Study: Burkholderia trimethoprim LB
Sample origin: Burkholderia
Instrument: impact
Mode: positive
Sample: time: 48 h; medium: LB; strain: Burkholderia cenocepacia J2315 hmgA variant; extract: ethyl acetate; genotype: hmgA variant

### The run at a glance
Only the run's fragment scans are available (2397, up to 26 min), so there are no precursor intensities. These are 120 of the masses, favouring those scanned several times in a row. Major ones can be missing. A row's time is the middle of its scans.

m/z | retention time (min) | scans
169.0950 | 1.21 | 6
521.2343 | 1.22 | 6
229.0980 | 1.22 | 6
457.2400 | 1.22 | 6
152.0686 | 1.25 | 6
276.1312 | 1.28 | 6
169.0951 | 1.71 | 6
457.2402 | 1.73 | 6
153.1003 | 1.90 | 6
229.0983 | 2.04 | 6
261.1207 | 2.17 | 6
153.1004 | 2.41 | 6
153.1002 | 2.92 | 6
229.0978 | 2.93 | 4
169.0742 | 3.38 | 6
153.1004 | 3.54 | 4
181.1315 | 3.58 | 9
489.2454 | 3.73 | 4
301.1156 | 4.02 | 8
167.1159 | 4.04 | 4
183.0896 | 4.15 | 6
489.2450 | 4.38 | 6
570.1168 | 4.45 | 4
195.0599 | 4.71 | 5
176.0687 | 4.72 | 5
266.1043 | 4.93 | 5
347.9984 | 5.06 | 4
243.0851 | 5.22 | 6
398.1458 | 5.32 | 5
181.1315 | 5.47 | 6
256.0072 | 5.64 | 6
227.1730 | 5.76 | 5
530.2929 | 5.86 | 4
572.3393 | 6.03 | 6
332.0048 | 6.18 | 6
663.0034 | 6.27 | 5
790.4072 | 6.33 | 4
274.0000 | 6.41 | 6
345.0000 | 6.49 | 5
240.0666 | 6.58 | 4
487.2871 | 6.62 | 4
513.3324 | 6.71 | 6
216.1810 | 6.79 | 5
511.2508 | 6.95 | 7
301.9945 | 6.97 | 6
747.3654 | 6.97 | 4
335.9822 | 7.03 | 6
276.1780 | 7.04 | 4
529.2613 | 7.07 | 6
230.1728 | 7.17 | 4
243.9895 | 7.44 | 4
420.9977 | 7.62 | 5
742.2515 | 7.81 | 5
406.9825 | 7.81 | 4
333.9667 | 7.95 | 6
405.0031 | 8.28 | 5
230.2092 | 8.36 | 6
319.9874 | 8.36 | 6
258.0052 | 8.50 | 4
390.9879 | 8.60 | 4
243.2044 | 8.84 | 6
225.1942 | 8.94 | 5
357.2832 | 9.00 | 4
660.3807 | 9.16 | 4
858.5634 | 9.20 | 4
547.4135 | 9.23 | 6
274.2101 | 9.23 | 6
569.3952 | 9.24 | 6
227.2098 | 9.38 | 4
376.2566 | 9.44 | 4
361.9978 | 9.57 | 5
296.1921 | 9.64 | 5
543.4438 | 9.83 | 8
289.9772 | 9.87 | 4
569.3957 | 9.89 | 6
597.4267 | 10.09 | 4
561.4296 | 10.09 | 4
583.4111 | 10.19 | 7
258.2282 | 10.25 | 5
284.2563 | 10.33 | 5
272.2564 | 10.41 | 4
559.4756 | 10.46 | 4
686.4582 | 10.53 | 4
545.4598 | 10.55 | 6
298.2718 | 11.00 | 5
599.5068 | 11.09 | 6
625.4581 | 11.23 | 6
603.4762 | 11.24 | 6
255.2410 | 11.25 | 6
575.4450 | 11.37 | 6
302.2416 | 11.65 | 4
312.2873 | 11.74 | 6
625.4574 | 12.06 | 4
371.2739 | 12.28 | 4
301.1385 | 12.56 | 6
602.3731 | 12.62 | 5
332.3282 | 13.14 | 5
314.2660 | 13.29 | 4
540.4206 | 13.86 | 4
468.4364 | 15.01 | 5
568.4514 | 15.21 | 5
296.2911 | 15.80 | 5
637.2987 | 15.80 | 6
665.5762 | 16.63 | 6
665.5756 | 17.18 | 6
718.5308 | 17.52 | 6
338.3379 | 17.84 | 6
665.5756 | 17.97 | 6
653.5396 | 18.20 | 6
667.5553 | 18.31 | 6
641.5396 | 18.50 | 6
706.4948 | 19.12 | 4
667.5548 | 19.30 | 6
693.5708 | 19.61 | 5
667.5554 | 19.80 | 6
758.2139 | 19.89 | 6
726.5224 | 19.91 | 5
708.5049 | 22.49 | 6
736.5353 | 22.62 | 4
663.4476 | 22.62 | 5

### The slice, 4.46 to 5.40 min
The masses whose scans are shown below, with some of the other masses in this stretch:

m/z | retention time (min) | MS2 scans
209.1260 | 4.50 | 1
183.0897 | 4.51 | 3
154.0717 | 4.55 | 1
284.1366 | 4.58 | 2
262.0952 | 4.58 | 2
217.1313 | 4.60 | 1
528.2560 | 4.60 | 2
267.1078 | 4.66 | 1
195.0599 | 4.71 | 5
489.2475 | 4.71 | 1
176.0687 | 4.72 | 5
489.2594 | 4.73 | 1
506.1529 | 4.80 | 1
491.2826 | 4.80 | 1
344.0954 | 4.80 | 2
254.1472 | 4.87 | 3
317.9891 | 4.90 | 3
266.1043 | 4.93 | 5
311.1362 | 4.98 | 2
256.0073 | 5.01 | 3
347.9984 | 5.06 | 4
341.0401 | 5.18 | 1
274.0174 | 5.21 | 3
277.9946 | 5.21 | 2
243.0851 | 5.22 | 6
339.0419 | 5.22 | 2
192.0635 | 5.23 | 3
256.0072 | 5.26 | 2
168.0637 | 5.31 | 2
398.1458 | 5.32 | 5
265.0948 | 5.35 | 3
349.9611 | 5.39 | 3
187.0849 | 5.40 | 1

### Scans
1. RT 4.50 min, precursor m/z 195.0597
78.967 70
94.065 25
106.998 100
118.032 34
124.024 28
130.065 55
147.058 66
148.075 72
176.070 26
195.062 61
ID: C6H15N2OS2+; most likely C6H14N2OS2 as [M+H]+. No structure assigned. (p = 0.98).
Fragment ions: 195.062: C6H15N2OS2+ (precursor); 147.058: C5H11N2OS+; 124.024: C3H10NS2+; 118.032: C4H8NOS+; 106.998: C3H7S2+; 94.065: C6H8N+; 78.967: CH3S2+
Chance of each structure for C6H14N2OS2 [M+H]+: CSSCCNC(=O)CCN (in silico) 22%; not listed 78%

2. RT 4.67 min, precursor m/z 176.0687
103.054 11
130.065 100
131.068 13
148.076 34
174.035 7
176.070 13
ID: Tentatively Indole-3-acetic acid, O=C(O)Cc1c[nH]c2ccccc12 (C10H9NO2, [M+H]+). (p = 0.69).
Fragment ions: 176.070: C10H10NO2+ (precursor); 148.076: C9H10NO+; 130.065: C9H8N+; 103.054: C8H7+
Chance of each structure for C10H9NO2 [M+H]+: Indole-3-acetic acid, O=C(O)Cc1c[nH]c2ccccc12 69%; not listed 31%

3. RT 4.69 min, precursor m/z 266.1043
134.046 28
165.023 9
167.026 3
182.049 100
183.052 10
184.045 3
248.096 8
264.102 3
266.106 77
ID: [M+H]+ of C11H15N5OS, probably CSc1nc(NCC=C(C)CO)c2[nH]cnc2n1. (p = 0.73).
Fragment ions: 248.096: C11H14N5S+; 182.049: C6H8N5S+ (*Nc1nc(SC)nc2nc[nH]c12); 165.023: C6H5N4S+ (*c1nc(SC)nc2nc[nH]c12); 134.046: C5H4N5+
Chance of each structure for C11H15N5OS [M+H]+: CSc1nc(NCC=C(C)CO)c2[nH]cnc2n1 73%; not listed 27%

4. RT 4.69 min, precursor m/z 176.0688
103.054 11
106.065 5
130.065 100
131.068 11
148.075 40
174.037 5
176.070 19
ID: Ion formula C10H10NO2+; adduct and structure open. (p = 1.00). Class: Indoles and derivatives.
Fragment ions: 176.070: C10H10NO2+ (precursor); 148.075: C9H10NO+; 130.065: C9H8N+; 106.065: C7H8N+; 103.054: C8H7+

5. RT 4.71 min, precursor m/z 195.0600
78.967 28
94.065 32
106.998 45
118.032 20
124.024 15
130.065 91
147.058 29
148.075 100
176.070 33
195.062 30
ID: Best ion formula, uncertain: C6H15N2OS2+. This spectrum alone may not be enough to confirm it. Much of the strong signal is not assigned to this ion.

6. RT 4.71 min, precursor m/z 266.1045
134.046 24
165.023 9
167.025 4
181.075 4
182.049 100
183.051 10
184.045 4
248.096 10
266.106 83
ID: [M+H]+ of C11H15N5OS, probably CSc1nc(NCC=C(C)CO)c2[nH]cnc2n1. (p = 0.73). Class: Imidazopyrimidines.
Fragment ions: 248.096: C11H14N5S+; 182.049: C6H8N5S+ (*Nc1nc(SC)nc2nc[nH]c12); 165.023: C6H5N4S+ (*c1nc(SC)nc2nc[nH]c12); 134.046: C5H4N5+
Chance of each structure for C11H15N5OS [M+H]+: CSc1nc(NCC=C(C)CO)c2[nH]cnc2n1 73%; not listed 27%

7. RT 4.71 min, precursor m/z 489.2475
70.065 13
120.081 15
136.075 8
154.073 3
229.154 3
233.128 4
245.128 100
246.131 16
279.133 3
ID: Ion formula C28H33N4O4+; adduct and structure open. (p = 1.00).
Fragment ions: 245.128: C14H17N2O2+; 136.075: C8H10NO+; 120.081: C8H10N+; 70.065: C4H8N+

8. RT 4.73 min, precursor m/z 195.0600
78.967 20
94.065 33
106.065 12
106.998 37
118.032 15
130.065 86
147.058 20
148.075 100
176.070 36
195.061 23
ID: Best ion formula, uncertain: C6H15N2OS2+. This spectrum alone may not be enough to confirm it. Much of the strong signal is not assigned to this ion.

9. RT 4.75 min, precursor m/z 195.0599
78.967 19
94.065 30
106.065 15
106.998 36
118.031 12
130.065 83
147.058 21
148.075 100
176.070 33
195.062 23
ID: Best ion formula, uncertain: C6H15N2OS2+. This spectrum alone may not be enough to confirm it. Much of the strong signal is not assigned to this ion.

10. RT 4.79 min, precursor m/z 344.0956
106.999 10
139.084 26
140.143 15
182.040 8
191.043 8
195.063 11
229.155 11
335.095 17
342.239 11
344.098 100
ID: Low-mass fragments fit 140.143 C9H18N+.

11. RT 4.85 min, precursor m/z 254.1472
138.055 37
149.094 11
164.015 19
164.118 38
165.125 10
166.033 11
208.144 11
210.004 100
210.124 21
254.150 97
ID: Losses from the precursor: CH2O2 to 208.144.

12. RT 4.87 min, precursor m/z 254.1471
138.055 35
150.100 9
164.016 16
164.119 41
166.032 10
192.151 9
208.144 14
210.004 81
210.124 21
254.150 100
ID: Losses from the precursor: CH2O2 to 208.144.

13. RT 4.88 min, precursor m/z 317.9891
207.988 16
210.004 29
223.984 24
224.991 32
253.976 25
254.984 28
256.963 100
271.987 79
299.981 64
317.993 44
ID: Likely inorganic or metal-containing ion. (p = 0.80)

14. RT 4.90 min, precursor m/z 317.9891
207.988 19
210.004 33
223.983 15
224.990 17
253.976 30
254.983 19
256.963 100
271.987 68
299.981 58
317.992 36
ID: Likely inorganic or metal-containing ion. (p = 0.80)

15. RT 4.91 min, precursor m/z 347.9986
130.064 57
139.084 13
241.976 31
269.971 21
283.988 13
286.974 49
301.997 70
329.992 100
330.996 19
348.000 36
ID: Best ion formula, uncertain: C12H14NO5S3+. (p = 0.74).
Fragment ions: 348.000: C12H14NO5S3+ (precursor); 329.992: C12H12NO4S3+; 301.997: C11H12NO3S3+; 286.974: C10H9NO3S3+•; 283.988: C11H10NO2S3+; 269.971: C10H8NO2S3+; 241.976: C9H8NOS3+; 130.064: C9H8N+

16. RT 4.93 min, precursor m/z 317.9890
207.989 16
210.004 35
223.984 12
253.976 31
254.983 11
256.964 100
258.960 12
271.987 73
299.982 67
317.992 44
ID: Likely inorganic or metal-containing ion. (p = 0.80)

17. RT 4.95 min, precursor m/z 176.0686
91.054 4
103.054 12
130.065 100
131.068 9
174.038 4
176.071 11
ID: [M+H]+ of C10H9NO2, probably Indole-3-acetic acid, O=C(O)Cc1c[nH]c2ccccc12. (p = 0.71). Class: Indoles and derivatives.
Fragment ions: 176.071: C10H10NO2+ (precursor); 130.065: C9H8N+ indolylmethyl (quinolinium); 103.054: C8H7+
Chance of each structure for C10H9NO2 [M+H]+: Indole-3-acetic acid, O=C(O)Cc1c[nH]c2ccccc12 71%; not listed 29%

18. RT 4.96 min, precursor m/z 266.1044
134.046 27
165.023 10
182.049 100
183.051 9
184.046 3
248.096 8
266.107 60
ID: [M+H]+ of C11H15N5OS, probably CSc1nc(NCC=C(C)CO)c2[nH]cnc2n1. (p = 0.73). Class: Imidazopyrimidines.
Fragment ions: 266.107: C11H16N5OS+ (precursor); 248.096: C11H14N5S+; 182.049: C6H8N5S+ (*Nc1nc(SC)nc2nc[nH]c12); 165.023: C6H5N4S+ (*c1nc(SC)nc2nc[nH]c12); 134.046: C5H4N5+
Chance of each structure for C11H15N5OS [M+H]+: CSc1nc(NCC=C(C)CO)c2[nH]cnc2n1 73%; not listed 27%

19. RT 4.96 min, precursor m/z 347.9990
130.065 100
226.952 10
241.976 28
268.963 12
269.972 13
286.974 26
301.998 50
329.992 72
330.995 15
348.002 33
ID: Best ion formula, uncertain: C12H14NO5S3+. (p = 0.74).
Fragment ions: 348.002: C12H14NO5S3+ (precursor); 329.992: C12H12NO4S3+; 301.998: C11H12NO3S3+; 286.974: C10H9NO3S3+•; 269.972: C10H8NO2S3+; 268.963: C10H7NO2S3+•; 241.976: C9H8NOS3+; 226.952: C8H5NOS3+•; 130.065: C9H8N+

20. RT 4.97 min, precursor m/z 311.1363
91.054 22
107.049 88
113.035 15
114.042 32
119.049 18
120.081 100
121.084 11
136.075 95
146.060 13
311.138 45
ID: [M+H]+ of C18H18N2O3; probably cyclo(L-Tyr-Phe), O=C1NC(Cc2ccc(O)cc2)C(=O)NC1Cc1ccccc1 or a near isomer. (p = 0.74).
Fragment ions: 311.138: C18H19N2O3+ (precursor); 146.060: C9H8NO+; 136.075: C8H10NO+; 120.081: C8H10N+; 119.049: C8H7O+; 113.035: C4H5N2O2+; 107.049: C7H7O+; 91.054: C7H7+

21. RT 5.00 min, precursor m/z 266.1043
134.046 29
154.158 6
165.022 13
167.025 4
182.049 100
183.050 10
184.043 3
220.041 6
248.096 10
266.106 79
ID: [M+H]+ of C11H15N5OS, probably CSc1nc(NCC=C(C)CO)c2[nH]cnc2n1. (p = 0.73). Class: Imidazopyrimidines.
Fragment ions: 266.106: C11H16N5OS+ (precursor); 248.096: C11H14N5S+; 182.049: C6H8N5S+ (*Nc1nc(SC)nc2nc[nH]c12); 165.022: C6H5N4S+ (*c1nc(SC)nc2nc[nH]c12); 134.046: C5H4N5+
Chance of each structure for C11H15N5OS [M+H]+: CSc1nc(NCC=C(C)CO)c2[nH]cnc2n1 73%; not listed 27%

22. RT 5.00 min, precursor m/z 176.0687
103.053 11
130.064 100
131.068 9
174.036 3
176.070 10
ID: [M+H]+ of C10H9NO2, probably Indole-3-acetic acid, O=C(O)Cc1c[nH]c2ccccc12. (p = 0.71).
Fragment ions: 176.070: C10H10NO2+ (precursor); 130.064: C9H8N+ indolylmethyl (quinolinium); 103.053: C8H7+
Chance of each structure for C10H9NO2 [M+H]+: Indole-3-acetic acid, O=C(O)Cc1c[nH]c2ccccc12 71%; not listed 29%

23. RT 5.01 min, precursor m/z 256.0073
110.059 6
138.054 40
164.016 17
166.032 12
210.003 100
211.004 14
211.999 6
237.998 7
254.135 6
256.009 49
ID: C10H10NO3S2+; most likely C10H9NO3S2 as [M+H]+. No structure assigned. (p = 0.97).
Fragment ions: 256.009: C10H10NO3S2+ (precursor); 237.998: C10H8NO2S2+; 210.003: C9H8NOS2+; 166.032: C8H8NOS+; 164.016: C8H6NOS+; 138.054: C7H8NO2+; 110.059: C6H8NO+
Chance of each structure for C10H9NO3S2 [M+H]+: 2-[(6-methoxy-1,3-benzothiazol-2-yl)sulfanyl]acetic acid, COc1ccc2nc(SCC(=O)O)sc2c1 46%; 2-[(5-methoxy-1,3-benzothiazol-2-yl)sulfanyl]acetic acid, COc1ccc2sc(SCC(=O)O)nc2c1 10%; not listed 44%

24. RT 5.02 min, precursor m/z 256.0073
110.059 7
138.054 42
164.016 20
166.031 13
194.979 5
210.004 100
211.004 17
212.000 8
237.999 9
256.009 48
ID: C10H10NO3S2+; most likely C10H9NO3S2 as [M+H]+. No structure assigned. (p = 0.97).
Fragment ions: 256.009: C10H10NO3S2+ (precursor); 237.999: C10H8NO2S2+; 210.004: C9H8NOS2+; 166.031: C8H8NOS+; 164.016: C8H6NOS+; 138.054: C7H8NO2+; 110.059: C6H8NO+
Chance of each structure for C10H9NO3S2 [M+H]+: 2-[(6-methoxy-1,3-benzothiazol-2-yl)sulfanyl]acetic acid, COc1ccc2nc(SCC(=O)O)sc2c1 46%; 2-[(5-methoxy-1,3-benzothiazol-2-yl)sulfanyl]acetic acid, COc1ccc2sc(SCC(=O)O)nc2c1 10%; not listed 44%

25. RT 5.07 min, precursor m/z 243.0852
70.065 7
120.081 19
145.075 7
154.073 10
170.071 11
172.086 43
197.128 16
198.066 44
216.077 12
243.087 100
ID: Best structure, with high confidence: lumichrome, Cc1cc2nc3[nH]c(=O)[nH]c(=O)c3nc2cc1C (C12H10N4O2, [M+H]+). (p = 0.95).
Fragment ions: 243.087: C12H11N4O2+ (precursor); 216.077: C11H10N3O2+; 198.066: C11H8N3O+; 172.086: C10H10N3+; 170.071: C10H8N3+; 145.075: C9H9N2+
Chance of each structure for C12H10N4O2 [M+H]+: lumichrome, Cc1cc2nc3[nH]c(=O)[nH]c(=O)c3nc2cc1C 95%; not listed 5%

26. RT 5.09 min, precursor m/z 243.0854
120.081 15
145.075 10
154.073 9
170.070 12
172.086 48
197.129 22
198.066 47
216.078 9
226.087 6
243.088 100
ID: Best structure, with high confidence: lumichrome, Cc1cc2nc3[nH]c(=O)[nH]c(=O)c3nc2cc1C (C12H10N4O2, [M+H]+). (p = 0.96). Class: Pteridines and derivatives.
Fragment ions: 243.088: C12H11N4O2+ (precursor); 216.078: C11H10N3O2+; 198.066: C11H8N3O+; 172.086: C10H10N3+; 170.070: C10H8N3+; 145.075: C9H9N2+
Chance of each structure for C12H10N4O2 [M+H]+: lumichrome, Cc1cc2nc3[nH]c(=O)[nH]c(=O)c3nc2cc1C 96%; not listed 4%

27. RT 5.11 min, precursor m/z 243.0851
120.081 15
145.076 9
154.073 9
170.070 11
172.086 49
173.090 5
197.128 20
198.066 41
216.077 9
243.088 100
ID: Best structure, with high confidence: lumichrome, Cc1cc2nc3[nH]c(=O)[nH]c(=O)c3nc2cc1C (C12H10N4O2, [M+H]+). (p = 0.96).
Fragment ions: 243.088: C12H11N4O2+ (precursor); 216.077: C11H10N3O2+; 198.066: C11H8N3O+; 172.086: C10H10N3+; 170.070: C10H8N3+; 145.076: C9H9N2+
Chance of each structure for C12H10N4O2 [M+H]+: lumichrome, Cc1cc2nc3[nH]c(=O)[nH]c(=O)c3nc2cc1C 96%; not listed 4%

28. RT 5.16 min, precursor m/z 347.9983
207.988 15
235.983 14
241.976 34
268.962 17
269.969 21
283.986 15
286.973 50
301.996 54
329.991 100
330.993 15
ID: Best ion formula, uncertain: C12H14NO5S3+. (p = 0.74).
Fragment ions: 329.991: C12H12NO4S3+; 301.996: C11H12NO3S3+; 286.973: C10H9NO3S3+•; 283.986: C11H10NO2S3+; 269.969: C10H8NO2S3+; 268.962: C10H7NO2S3+•; 241.976: C9H8NOS3+; 235.983: C10H6NO2S2+; 207.988: C9H6NOS2+

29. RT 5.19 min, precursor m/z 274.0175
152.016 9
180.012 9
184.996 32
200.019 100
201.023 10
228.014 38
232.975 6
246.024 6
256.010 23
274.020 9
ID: C10H12NO4S2+; most likely C10H11NO4S2 as [M+H]+. No structure assigned. (p = 0.98).
Fragment ions: 274.020: C10H12NO4S2+ (precursor); 256.010: C10H10NO3S2+; 246.024: C9H12NO3S2+; 228.014: C9H10NO2S2+; 200.019: C8H10NOS2+; 184.996: C7H7NOS2+•; 180.012: C8H6NO2S+; 152.016: C7H6NOS+

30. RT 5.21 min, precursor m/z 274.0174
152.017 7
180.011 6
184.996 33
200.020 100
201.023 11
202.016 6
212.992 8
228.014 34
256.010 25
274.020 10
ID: C10H12NO4S2+; most likely C10H11NO4S2 as [M+H]+. No structure assigned. (p = 0.98).
Fragment ions: 274.020: C10H12NO4S2+ (precursor); 256.010: C10H10NO3S2+; 228.014: C9H10NO2S2+; 202.016: C7H8NO4S+; 200.020: C8H10NOS2+; 184.996: C7H7NOS2+•; 180.011: C8H6NO2S+; 152.017: C7H6NOS+

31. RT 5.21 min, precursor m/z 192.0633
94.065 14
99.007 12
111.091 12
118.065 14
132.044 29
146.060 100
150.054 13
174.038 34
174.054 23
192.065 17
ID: C10H10NO3+; most likely C10H9NO3 as [M+H]+. No structure assigned. (p = 0.84).
Fragment ions: 192.065: C10H10NO3+ (precursor); 174.054: C10H8NO2+; 150.054: C8H8NO2+; 146.060: C9H8NO+; 132.044: C8H6NO+; 118.065: C8H8N+; 99.007: C4H3O3+; 94.065: C6H8N+

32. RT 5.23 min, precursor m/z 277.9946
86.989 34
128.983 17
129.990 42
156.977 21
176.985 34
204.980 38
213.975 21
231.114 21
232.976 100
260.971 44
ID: C9H12NO3S3+; most likely C9H11NO3S3 as [M+H]+. No structure assigned. (p = 0.87).
Fragment ions: 260.971: C9H9O3S3+; 232.976: C8H9O2S3+; 213.975: C8H6O3S2+•; 204.980: C7H9OS3+; 176.985: C6H9S3+; 156.977: C6H5OS2+; 128.983: C5H5S2+; 86.989: C3H3OS+

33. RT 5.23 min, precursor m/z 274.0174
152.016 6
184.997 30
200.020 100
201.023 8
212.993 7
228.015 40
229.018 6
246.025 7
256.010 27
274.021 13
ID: C10H12NO4S2+; most likely C10H11NO4S2 as [M+H]+. No structure assigned. (p = 0.98).
Fragment ions: 274.021: C10H12NO4S2+ (precursor); 256.010: C10H10NO3S2+; 246.025: C9H12NO3S2+; 228.015: C9H10NO2S2+; 200.020: C8H10NOS2+; 184.997: C7H7NOS2+•; 152.016: C7H6NOS+

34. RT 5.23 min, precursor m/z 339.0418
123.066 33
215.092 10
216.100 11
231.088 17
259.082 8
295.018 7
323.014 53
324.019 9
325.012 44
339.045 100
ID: [M+H]+ of C13H15BrN4O2, probably Brodimoprim, COc1cc(Cc2cnc(N)nc2N)cc(OC)c1Br. (p = 0.78).
Fragment ions: 339.045: C13H16BrN4O2+ (precursor); 323.014: C12H12BrN4O2+; 295.018: C11H12BrN4O+; 231.088: C11H11N4O2+; 216.100: C11H12N4O+•; 215.092: C11H11N4O+; 123.066: C5H7N4+ (*Cc1cnc(N)nc1N)
Chance of each structure for C13H15BrN4O2 [M+H]+: Brodimoprim, COc1cc(Cc2cnc(N)nc2N)cc(OC)c1Br 78%; COc1cc(Cc2cnc(N)nc2N)cc(Br)c1OC 12%; not listed 10%

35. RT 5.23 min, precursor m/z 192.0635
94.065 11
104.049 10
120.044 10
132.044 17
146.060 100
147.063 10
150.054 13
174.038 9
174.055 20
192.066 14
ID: C10H10NO3+; most likely C10H9NO3 as [M+H]+. No structure assigned. (p = 0.85).
Fragment ions: 192.066: C10H10NO3+ (precursor); 174.055: C10H8NO2+; 150.054: C8H8NO2+; 146.060: C9H8NO+; 132.044: C8H6NO+; 120.044: C7H6NO+; 104.049: C7H6N+; 94.065: C6H8N+

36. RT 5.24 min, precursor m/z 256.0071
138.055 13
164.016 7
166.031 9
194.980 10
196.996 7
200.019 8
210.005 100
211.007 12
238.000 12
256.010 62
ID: C10H10NO3S2+; most likely C10H9NO3S2 as [M+H]+. No structure assigned. (p = 0.98).
Fragment ions: 256.010: C10H10NO3S2+ (precursor); 238.000: C10H8NO2S2+; 210.005: C9H8NOS2+; 200.019: C8H10NOS2+; 166.031: C8H8NOS+; 164.016: C8H6NOS+; 138.055: C7H8NO2+
Chance of each structure for C10H9NO3S2 [M+H]+: 2-[(6-methoxy-1,3-benzothiazol-2-yl)sulfanyl]acetic acid, COc1ccc2nc(SCC(=O)O)sc2c1 46%; 2-[(5-methoxy-1,3-benzothiazol-2-yl)sulfanyl]acetic acid, COc1ccc2sc(SCC(=O)O)nc2c1 10%; not listed 44%

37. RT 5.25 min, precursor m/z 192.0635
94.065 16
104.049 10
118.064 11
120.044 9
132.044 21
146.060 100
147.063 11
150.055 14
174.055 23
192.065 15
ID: C10H10NO3+; most likely C10H9NO3 as [M+H]+. No structure assigned. (p = 0.86).
Fragment ions: 192.065: C10H10NO3+ (precursor); 174.055: C10H8NO2+; 150.055: C8H8NO2+; 146.060: C9H8NO+; 132.044: C8H6NO+; 120.044: C7H6NO+; 118.064: C8H8N+; 104.049: C7H6N+; 94.065: C6H8N+

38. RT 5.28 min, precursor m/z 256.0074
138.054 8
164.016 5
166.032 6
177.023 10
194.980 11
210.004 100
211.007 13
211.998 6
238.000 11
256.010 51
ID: C10H10NO3S2+; most likely C10H9NO3S2 as [M+H]+. No structure assigned. (p = 0.99).
Fragment ions: 256.010: C10H10NO3S2+ (precursor); 238.000: C10H8NO2S2+; 210.004: C9H8NOS2+; 194.980: C8H5NOS2+•; 166.032: C8H8NOS+; 164.016: C8H6NOS+
Chance of each structure for C10H9NO3S2 [M+H]+: 2-[(6-methoxy-1,3-benzothiazol-2-yl)sulfanyl]acetic acid, COc1ccc2nc(SCC(=O)O)sc2c1 46%; 2-[(5-methoxy-1,3-benzothiazol-2-yl)sulfanyl]acetic acid, COc1ccc2sc(SCC(=O)O)nc2c1 10%; not listed 44%

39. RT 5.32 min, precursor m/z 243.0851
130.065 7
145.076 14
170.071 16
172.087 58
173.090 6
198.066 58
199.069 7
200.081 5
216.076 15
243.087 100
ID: Ion formula C12H11N4O2+; adduct and structure open. (p = 1.00).
Fragment ions: 243.087: C12H11N4O2+ (precursor); 216.076: C11H10N3O2+; 200.081: C11H10N3O+; 198.066: C11H8N3O+; 172.087: C10H10N3+; 170.071: C10H8N3+; 145.076: C9H9N2+; 130.065: C9H8N+

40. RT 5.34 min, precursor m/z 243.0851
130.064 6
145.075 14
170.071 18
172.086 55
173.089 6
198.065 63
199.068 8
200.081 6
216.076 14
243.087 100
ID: Ion formula C12H11N4O2+; adduct and structure open. (p = 1.00).
Fragment ions: 243.087: C12H11N4O2+ (precursor); 216.076: C11H10N3O2+; 200.081: C11H10N3O+; 198.065: C11H8N3O+; 172.086: C10H10N3+; 170.071: C10H8N3+; 145.075: C9H9N2+; 130.064: C9H8N+

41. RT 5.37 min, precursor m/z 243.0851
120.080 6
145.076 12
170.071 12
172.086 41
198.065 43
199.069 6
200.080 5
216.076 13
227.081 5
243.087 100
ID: Best structure, with high confidence: lumichrome, Cc1cc2nc3[nH]c(=O)[nH]c(=O)c3nc2cc1C (C12H10N4O2, [M+H]+). (p = 0.92).
Fragment ions: 243.087: C12H11N4O2+ (precursor); 216.076: C11H10N3O2+; 200.080: C11H10N3O+; 198.065: C11H8N3O+; 172.086: C10H10N3+; 170.071: C10H8N3+; 145.076: C9H9N2+
Chance of each structure for C12H10N4O2 [M+H]+: lumichrome, Cc1cc2nc3[nH]c(=O)[nH]c(=O)c3nc2cc1C 92%; not listed 8%

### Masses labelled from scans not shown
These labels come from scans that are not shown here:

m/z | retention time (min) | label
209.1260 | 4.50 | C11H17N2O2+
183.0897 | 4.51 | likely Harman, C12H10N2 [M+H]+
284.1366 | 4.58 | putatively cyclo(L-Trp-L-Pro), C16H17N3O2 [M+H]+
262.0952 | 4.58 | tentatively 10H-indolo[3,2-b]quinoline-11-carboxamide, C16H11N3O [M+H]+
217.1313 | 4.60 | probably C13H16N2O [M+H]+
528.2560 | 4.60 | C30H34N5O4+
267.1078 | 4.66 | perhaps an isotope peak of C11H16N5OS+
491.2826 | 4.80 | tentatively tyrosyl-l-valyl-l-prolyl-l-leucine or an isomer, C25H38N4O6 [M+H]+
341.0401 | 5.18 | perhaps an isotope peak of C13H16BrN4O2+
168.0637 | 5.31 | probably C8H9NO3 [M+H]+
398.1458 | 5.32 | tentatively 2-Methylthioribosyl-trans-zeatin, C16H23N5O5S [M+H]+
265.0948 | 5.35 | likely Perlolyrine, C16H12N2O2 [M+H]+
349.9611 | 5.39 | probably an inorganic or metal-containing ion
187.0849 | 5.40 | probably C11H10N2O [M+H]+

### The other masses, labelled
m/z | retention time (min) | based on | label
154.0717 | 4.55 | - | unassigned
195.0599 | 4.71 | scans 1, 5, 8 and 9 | probably C6H14N2OS2 [M+H]+
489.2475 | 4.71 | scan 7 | C28H33N4O4+
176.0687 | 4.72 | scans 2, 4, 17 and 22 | likely Indole-3-acetic acid, C10H9NO2 [M+H]+
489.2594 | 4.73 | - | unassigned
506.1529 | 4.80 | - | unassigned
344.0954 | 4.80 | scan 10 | unassigned
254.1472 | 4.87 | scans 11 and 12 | unassigned
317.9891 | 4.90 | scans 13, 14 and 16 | probably an inorganic or metal-containing ion
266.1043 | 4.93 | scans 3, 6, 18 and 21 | likely CSc1nc(NCC=C(C)CO)c2[nH]cnc2n1, C11H15N5OS [M+H]+
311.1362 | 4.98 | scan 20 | likely cyclo(L-Tyr-Phe) or an isomer, C18H18N2O3 [M+H]+
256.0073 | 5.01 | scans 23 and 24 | probably C10H9NO3S2 [M+H]+
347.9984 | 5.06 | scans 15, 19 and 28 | tentatively C12H14NO5S3+
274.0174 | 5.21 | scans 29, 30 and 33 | probably C10H11NO4S2 [M+H]+
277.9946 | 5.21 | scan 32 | probably C9H11NO3S3 [M+H]+
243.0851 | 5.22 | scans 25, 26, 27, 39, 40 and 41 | lumichrome, C12H10N4O2 [M+H]+
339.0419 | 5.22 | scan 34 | likely Brodimoprim, C13H15BrN4O2 [M+H]+
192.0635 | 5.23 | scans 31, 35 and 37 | probably C10H9NO3 [M+H]+
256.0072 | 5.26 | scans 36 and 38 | probably C10H9NO3S2 [M+H]+